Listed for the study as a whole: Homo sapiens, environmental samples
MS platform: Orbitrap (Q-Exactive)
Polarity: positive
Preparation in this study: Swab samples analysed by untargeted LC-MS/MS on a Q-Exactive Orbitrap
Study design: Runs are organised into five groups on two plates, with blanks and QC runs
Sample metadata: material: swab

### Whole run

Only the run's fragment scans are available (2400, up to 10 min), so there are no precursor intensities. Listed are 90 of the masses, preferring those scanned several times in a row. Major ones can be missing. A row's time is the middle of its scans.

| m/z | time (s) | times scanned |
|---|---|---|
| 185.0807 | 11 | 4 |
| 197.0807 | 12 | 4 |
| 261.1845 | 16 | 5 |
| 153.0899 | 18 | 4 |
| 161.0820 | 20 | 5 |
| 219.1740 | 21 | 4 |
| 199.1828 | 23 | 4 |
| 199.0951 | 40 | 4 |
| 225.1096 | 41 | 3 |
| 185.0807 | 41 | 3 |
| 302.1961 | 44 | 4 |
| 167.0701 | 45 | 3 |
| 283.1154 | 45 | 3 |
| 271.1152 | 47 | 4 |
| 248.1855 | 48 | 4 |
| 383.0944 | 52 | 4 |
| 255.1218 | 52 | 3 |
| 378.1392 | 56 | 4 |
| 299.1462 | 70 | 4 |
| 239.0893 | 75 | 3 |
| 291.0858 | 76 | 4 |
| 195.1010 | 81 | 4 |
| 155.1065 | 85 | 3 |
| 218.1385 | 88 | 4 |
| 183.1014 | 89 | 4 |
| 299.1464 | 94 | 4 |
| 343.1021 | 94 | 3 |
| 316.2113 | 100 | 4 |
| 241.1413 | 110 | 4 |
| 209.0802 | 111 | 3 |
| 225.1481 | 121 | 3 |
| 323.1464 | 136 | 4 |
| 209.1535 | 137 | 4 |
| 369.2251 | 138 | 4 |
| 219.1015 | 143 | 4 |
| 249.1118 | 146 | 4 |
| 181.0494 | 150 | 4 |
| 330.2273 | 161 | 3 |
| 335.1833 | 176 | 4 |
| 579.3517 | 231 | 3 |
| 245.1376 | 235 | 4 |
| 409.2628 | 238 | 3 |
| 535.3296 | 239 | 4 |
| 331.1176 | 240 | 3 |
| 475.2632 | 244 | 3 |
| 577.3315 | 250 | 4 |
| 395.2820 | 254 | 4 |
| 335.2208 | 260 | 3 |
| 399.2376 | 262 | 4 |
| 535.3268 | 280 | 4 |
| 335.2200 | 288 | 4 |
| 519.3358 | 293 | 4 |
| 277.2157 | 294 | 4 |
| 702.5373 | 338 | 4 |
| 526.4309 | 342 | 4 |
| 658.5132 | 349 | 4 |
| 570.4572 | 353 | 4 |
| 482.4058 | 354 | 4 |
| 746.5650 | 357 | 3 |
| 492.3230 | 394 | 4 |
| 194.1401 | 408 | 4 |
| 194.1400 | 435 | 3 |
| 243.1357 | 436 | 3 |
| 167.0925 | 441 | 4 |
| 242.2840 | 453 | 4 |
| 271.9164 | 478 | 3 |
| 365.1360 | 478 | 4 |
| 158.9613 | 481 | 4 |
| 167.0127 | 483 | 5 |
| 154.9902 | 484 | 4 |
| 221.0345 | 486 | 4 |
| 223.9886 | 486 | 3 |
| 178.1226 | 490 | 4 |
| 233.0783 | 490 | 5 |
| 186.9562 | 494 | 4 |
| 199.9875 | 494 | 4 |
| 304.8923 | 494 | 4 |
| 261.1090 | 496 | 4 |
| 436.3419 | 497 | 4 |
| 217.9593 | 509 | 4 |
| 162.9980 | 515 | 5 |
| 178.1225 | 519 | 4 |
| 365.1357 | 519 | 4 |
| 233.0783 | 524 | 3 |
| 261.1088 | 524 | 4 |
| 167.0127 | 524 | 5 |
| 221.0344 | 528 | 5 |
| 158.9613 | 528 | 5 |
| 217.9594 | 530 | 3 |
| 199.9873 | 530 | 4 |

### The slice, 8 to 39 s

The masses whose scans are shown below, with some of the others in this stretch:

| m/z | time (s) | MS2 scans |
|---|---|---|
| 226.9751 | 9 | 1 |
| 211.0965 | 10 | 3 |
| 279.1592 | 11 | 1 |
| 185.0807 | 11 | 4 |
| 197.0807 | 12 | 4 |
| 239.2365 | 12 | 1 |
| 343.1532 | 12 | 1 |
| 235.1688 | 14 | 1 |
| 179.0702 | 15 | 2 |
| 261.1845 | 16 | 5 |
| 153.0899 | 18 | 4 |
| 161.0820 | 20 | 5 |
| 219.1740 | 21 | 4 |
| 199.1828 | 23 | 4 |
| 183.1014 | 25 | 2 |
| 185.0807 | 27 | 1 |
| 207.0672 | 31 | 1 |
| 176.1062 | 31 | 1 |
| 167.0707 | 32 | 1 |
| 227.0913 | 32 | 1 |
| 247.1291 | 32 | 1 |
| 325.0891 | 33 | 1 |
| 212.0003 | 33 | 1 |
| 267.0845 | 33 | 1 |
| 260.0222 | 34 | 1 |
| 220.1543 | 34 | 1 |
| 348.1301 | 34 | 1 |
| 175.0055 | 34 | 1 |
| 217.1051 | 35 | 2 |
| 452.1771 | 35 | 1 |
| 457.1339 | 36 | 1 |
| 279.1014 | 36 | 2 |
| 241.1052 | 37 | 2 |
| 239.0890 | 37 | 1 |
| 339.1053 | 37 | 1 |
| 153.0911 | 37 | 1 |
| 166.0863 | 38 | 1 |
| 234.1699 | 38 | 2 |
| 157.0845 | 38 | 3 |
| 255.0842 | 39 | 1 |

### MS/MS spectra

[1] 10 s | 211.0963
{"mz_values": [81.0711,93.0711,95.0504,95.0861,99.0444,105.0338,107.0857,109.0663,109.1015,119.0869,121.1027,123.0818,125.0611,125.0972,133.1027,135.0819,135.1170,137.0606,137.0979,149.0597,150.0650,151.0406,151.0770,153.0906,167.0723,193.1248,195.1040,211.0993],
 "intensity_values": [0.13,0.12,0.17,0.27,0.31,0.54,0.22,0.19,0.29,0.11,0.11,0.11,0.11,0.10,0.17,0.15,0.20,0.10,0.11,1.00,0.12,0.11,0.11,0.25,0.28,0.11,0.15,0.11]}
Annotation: C11H15O4+; most likely C11H14O4 as [M+H]+. No structure assigned. Estimated probability 0.95. Class: Benzene and substituted derivatives.
Chance of each structure for C11H14O4 [M+H]+: 2-(2-Hydroxyethoxy)ethyl benzoate, O=C(OCCOCCO)c1ccccc1: 0.37; not listed: 0.63
Peaks: 95.0861 C7H11+; 99.0444 C5H7O2+; 105.0338 C7H5O+; 107.0857 C8H11+; 109.1015 C8H13+; 137.0606 C8H9O2+; 149.0597 C9H9O2+

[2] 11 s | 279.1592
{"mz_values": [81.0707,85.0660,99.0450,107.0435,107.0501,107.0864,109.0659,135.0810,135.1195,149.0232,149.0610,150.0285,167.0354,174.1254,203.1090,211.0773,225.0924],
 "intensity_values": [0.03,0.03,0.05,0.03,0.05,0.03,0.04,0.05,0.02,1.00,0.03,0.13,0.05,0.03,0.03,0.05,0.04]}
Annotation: C16H23O4+; most likely C16H22O4 as [M+H]+. No structure assigned. Estimated probability 0.92. Class: Benzene and substituted derivatives.
Chance of each structure for C16H22O4 [M+H]+: Diisobutyl phthalate, CC(C)COC(=O)c1ccccc1C(=O)OCC(C)C: 0.18; Dibutyl phthalate, CCCCOC(=O)c1ccccc1C(=O)OCCCC: 0.09; Octyl hydrogen phthalate, CCCCCCCCOC(=O)c1ccccc1C(=O)O: 0.07; not listed: 0.66
Peaks: 99.0450 C5H7O2+; 107.0501 C7H7O+; 149.0232 C8H5O3+

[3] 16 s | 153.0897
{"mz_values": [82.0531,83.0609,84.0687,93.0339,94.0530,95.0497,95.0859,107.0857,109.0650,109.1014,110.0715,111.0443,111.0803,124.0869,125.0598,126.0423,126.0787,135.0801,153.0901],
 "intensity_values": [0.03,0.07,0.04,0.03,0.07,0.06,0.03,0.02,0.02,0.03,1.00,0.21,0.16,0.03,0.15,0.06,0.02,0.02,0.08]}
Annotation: C9H13O2+; most likely C9H12O2 as [M+H]+. No structure assigned.

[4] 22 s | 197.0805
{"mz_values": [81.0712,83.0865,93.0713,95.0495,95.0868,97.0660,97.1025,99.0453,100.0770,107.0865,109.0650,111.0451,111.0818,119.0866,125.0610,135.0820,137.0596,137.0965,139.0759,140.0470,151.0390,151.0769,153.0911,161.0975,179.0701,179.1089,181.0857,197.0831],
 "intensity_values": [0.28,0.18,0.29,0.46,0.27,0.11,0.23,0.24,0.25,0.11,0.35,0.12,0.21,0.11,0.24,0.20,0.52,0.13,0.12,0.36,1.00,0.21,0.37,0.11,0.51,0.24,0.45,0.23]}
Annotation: [M+H]+ of C10H12O4; best candidate, uncertain: Cantharidin, CC12C(=O)OC(=O)C1(C)C1CCC2O1. Estimated probability 0.57.
Chance of each structure for C10H12O4 [M+H]+: Cantharidin, CC12C(=O)OC(=O)C1(C)C1CCC2O1: 0.57; not listed: 0.43
Peaks: 83.0865 C6H11+; 95.0495 C6H7O+; 107.0865 C8H11+; 109.0650 C7H9O+; 111.0451 C6H7O2+; 119.0866 C9H11+; 137.0596 C8H9O2+; 139.0759 C8H11O2+; 140.0470 C7H8O3+•; 151.0390 C8H7O3+; 179.0701 C10H11O3+; 197.0831 C10H13O4+ precursor

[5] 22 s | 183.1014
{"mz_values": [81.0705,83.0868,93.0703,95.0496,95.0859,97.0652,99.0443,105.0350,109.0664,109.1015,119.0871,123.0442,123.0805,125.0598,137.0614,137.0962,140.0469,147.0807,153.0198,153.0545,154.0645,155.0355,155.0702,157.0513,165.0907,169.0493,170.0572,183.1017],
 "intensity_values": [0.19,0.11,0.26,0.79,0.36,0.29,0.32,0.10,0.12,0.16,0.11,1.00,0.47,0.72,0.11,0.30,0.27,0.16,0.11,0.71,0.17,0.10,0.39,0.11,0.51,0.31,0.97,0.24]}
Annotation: C10H15O3+; most likely C10H14O3 as [M+H]+. No structure assigned. Estimated probability 0.85.
Peaks: 81.0705 C6H9+; 93.0703 C7H9+; 95.0496 C6H7O+; 95.0859 C7H11+; 97.0652 C6H9O+; 99.0443 C5H7O2+; 109.1015 C8H13+; 123.0442 C7H7O2+; 125.0598 C7H9O2+; 137.0962 C9H13O+; 140.0469 C7H8O3+•; 147.0807 C10H11O+; 153.0545 C8H9O3+; 155.0702 C8H11O3+; 165.0907 C10H13O2+; 183.1017 C10H15O3+ precursor

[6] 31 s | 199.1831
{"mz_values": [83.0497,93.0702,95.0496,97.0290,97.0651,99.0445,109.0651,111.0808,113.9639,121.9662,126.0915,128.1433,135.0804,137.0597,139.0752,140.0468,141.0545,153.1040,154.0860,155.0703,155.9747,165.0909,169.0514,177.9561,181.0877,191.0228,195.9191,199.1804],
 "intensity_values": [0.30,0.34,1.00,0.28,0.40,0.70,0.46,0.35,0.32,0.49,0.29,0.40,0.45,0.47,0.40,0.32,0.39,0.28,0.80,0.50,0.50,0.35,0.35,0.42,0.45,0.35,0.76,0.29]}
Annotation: No annotation.

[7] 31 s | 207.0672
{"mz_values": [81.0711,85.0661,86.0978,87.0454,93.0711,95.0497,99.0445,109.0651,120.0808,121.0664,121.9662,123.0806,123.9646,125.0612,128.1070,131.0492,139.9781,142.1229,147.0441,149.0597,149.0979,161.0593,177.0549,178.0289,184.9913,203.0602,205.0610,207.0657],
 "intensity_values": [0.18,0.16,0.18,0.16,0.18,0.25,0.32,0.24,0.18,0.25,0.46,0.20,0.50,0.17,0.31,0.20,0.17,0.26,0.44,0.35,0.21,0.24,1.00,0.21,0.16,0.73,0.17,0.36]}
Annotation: Losses from the precursor: C3H2O3 to 121.0664. Small ions: 120.0808 C8H10N+, 109.0651 C7H9O+, 99.0445 C5H7O2+, 95.0497 C6H7O+. Often a marker: 120.0808 (phenylalanine immonium); isomers are possible.

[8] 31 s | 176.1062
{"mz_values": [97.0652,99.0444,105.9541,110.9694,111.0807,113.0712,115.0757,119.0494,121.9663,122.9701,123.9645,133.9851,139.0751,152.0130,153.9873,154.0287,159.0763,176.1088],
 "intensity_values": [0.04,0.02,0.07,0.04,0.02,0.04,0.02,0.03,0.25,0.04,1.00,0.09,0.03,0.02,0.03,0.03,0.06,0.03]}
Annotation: Tentative composition C11H14NO+. This scan alone may not settle the call. Some main peaks are unassigned, so the spectrum may be mixed.

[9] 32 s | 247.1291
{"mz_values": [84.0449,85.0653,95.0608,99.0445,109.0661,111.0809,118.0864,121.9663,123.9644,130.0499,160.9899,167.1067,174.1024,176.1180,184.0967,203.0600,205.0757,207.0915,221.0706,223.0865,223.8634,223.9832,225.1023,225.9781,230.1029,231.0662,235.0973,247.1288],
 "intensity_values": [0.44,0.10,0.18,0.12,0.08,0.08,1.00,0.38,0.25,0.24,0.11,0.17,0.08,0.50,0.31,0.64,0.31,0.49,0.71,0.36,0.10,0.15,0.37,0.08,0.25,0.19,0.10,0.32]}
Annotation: C10H19N2O5+; most likely C10H18N2O5 as [M+H]+. No structure assigned. Some main peaks are unassigned, so the spectrum may be mixed.

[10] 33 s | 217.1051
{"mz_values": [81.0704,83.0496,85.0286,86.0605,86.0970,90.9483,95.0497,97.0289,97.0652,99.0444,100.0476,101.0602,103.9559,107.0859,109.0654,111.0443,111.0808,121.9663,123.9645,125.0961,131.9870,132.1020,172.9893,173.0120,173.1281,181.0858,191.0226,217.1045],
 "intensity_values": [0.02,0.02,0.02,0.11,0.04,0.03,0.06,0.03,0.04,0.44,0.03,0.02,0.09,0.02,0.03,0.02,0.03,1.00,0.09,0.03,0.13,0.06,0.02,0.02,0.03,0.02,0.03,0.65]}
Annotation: Small ions: 86.0605 C4H8NO+.

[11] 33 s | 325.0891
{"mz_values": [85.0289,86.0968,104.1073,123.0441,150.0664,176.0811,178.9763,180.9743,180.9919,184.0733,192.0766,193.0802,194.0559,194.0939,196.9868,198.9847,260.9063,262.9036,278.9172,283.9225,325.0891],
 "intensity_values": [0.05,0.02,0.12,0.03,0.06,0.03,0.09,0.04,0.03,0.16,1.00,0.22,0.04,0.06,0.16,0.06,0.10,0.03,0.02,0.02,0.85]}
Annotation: Tentative composition C13H18NaO8+. Estimated probability 0.85.
Peaks: 85.0289 C4H5O2+; 198.9847 C5H4NaO7+; 325.0891 C13H18NaO8+ precursor

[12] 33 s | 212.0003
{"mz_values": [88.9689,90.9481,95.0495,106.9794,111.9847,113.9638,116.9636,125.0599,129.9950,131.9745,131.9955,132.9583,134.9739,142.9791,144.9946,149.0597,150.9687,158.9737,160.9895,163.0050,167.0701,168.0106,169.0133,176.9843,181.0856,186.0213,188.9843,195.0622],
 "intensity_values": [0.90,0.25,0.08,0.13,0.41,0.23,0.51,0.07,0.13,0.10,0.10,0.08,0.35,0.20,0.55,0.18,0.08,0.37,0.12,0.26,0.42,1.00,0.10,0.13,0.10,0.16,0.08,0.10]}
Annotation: Likely iron adduct ion: FeC7H10NO3+. Estimated probability 0.93.

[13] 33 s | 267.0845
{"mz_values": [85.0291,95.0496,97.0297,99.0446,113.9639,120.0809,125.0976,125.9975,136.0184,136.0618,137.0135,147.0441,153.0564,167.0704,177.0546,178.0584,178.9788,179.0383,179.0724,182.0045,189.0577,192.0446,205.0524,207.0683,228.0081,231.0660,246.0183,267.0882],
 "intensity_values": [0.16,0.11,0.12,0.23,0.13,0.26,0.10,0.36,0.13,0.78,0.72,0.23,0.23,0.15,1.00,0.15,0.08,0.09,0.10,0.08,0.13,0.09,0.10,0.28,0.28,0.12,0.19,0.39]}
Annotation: Small ions: 120.0809 C8H10N+, 99.0446 C5H7O2+, 95.0496 C6H7O+, 85.0291 C4H5O2+. Often a marker: 120.0809 (phenylalanine immonium); isomers are possible.

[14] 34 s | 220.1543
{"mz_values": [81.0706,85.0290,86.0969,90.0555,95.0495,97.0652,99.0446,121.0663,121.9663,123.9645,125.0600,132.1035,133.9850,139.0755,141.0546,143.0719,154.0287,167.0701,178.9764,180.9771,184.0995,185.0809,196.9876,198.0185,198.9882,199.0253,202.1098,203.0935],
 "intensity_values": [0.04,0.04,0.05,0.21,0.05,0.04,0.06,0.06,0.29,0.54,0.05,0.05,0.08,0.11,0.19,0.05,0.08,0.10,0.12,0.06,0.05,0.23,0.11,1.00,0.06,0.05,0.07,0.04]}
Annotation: Tentative composition C10H22NO4+. This scan alone may not settle the call. Some main peaks are unassigned, so the spectrum may be mixed.

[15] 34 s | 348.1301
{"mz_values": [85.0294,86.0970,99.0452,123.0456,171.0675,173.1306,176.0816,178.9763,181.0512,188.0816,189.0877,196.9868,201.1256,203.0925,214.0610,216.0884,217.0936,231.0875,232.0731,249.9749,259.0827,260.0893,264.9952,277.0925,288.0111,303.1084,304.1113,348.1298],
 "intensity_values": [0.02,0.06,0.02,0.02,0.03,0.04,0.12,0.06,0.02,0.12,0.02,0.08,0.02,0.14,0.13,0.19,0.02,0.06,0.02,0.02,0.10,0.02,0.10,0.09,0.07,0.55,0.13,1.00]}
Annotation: Likely Kinetin Riboside, OCC1OC(n2cnc3c(NCc4ccco4)ncnc32)C(O)C1O or a close isomer (C15H17N5O5, [M+H]+). Estimated probability 0.89.
Chance of each structure for C15H17N5O5 [M+H]+: Kinetin Riboside, OCC1OC(n2cnc3c(NCc4ccco4)ncnc32)C(O)C1O: 0.47; CC#Cc1nc(N)c2c(C(N)=O)cn(C3OC(CO)C(O)C3O)c2n1: 0.06; not listed: 0.47
Peaks: 86.0970 C5H12N+; 171.0675 C9H7N4+; 176.0816 C9H10N3O+; 188.0816 C10H10N3O+; 214.0610 C11H8N3O2+; 216.0884 C10H10N5O+; 231.0875 C11H11N4O2+; 259.0827 C12H11N4O3+; 277.0925 C12H13N4O4+; 303.1084 C14H15N4O4+; 348.1298 C15H18N5O5+ precursor

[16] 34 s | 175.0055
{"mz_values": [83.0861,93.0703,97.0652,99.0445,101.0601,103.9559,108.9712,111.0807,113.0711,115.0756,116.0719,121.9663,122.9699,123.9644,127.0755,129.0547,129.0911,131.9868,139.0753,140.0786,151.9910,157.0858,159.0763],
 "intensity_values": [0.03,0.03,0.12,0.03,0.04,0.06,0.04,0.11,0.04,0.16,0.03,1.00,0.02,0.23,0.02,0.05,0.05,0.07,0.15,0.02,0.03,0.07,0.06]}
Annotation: Tentative formulas, best first: C6H7O4S+, score 0.14.

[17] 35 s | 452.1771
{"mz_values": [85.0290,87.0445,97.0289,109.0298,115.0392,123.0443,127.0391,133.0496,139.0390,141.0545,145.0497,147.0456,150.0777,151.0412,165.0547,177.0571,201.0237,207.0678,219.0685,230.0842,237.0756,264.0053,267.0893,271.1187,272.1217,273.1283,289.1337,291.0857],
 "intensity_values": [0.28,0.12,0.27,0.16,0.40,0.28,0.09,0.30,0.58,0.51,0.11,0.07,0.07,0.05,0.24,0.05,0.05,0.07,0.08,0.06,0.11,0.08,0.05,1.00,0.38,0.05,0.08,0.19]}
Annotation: Tentatively COc1cc(OC2OC(COC3OCC(O)(CO)C3O)C(O)C(O)C2O)ccc1O or a related isomer (C18H26O12, [M+NH4]+). Estimated probability 0.51.
Peaks: 85.0290 C4H5O2+; 87.0445 C4H7O2+; 97.0289 C5H5O2+; 115.0392 C5H7O3+; 123.0443 C7H7O2+; 127.0391 C6H7O3+; 133.0496 C5H9O4+; 139.0390 C7H7O3+; 141.0545 C7H9O3+; 145.0497 C6H9O4+; 165.0547 C9H9O3+; 237.0756 C12H13O5+; 271.1187 C13H19O6+; 291.0857 C15H15O6+

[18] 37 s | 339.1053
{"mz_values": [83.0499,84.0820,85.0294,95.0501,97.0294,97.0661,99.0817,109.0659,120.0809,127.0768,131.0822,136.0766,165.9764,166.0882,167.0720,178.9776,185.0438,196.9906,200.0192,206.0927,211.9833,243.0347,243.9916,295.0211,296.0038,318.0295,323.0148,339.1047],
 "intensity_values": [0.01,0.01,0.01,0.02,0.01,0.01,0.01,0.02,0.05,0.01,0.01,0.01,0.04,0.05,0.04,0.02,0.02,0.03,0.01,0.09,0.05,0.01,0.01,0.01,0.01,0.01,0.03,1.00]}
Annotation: Small ions: 136.0766 C8H10NO+, 120.0809 C8H10N+, 97.0294 C5H5O2+, 95.0501 C6H7O+, 83.0499 C5H7O+. Often a marker: 136.0766 (tyrosine immonium), 120.0809 (phenylalanine immonium); isomers are possible.

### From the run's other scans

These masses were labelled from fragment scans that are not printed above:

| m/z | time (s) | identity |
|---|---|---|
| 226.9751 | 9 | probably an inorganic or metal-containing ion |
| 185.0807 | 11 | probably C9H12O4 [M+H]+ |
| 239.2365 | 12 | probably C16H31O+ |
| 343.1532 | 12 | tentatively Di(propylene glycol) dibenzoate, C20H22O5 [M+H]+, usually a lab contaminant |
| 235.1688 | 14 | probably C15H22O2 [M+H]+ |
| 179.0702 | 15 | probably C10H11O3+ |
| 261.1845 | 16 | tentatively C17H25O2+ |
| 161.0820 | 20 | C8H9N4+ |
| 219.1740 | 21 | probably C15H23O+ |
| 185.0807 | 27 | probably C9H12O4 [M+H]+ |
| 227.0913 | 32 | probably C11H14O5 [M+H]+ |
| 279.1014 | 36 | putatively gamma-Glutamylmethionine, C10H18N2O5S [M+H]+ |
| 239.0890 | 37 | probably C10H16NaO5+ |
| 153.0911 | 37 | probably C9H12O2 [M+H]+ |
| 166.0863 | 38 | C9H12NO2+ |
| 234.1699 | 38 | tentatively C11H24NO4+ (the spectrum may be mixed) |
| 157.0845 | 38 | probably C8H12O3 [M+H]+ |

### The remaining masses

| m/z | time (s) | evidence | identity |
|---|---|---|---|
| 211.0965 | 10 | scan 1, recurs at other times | probably C11H14O4 [M+H]+ (perhaps background, or a peak's tail) |
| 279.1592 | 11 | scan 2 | probably C16H22O4 [M+H]+ |
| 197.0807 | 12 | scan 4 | tentatively Cantharidin, C10H12O4 [M+H]+ |
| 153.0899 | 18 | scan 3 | probably C9H12O2 [M+H]+ |
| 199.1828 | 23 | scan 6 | unassigned |
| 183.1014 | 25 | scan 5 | probably C10H14O3 [M+H]+ |
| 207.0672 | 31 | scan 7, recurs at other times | unassigned (perhaps background, or a peak's tail) |
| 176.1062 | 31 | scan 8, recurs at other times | tentatively C11H14NO+ (the spectrum may be mixed) (perhaps background, or a peak's tail) |
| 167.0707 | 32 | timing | probably [M+H-H2O]+ of the molecule that gives 185.0807 (C9H12O4) |
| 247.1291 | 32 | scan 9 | probably C10H18N2O5 [M+H]+ (the spectrum may be mixed) |
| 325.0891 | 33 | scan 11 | tentatively C13H18NaO8+ |
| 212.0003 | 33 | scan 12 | probably an iron adduct ion |
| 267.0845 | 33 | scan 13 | unassigned |
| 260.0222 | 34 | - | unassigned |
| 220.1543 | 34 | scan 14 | tentatively C10H22NO4+ (the spectrum may be mixed) |
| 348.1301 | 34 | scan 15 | likely Kinetin Riboside or an isomer, C15H17N5O5 [M+H]+ |
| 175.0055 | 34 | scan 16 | unassigned |
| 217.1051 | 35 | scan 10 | unassigned |
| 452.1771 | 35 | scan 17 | tentatively COc1cc(OC2OC(COC3OCC(O)(CO)C3O)C(O)C(O)C2O)ccc1O or an isomer, C18H26O12 [M+NH4]+ |
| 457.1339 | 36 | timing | probably [M+Na]+ of the molecule that gives 452.1771 (C18H26O12) |
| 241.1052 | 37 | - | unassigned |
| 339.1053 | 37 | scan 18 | unassigned |
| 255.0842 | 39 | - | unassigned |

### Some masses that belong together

- At 27 s, 2 masses probably come from one molecule, C9H12O4: 185.0807 [M+H]+ and 167.0707 [M+H-H2O]+.
- At 35 s, 2 masses probably come from one molecule, tentatively COc1cc(OC2OC(COC3OCC(O)(CO)C3O)C(O)C(O)C2O)ccc1O or an isomer (C18H26O12): 452.1771 [M+NH4]+ and 457.1339 [M+Na]+.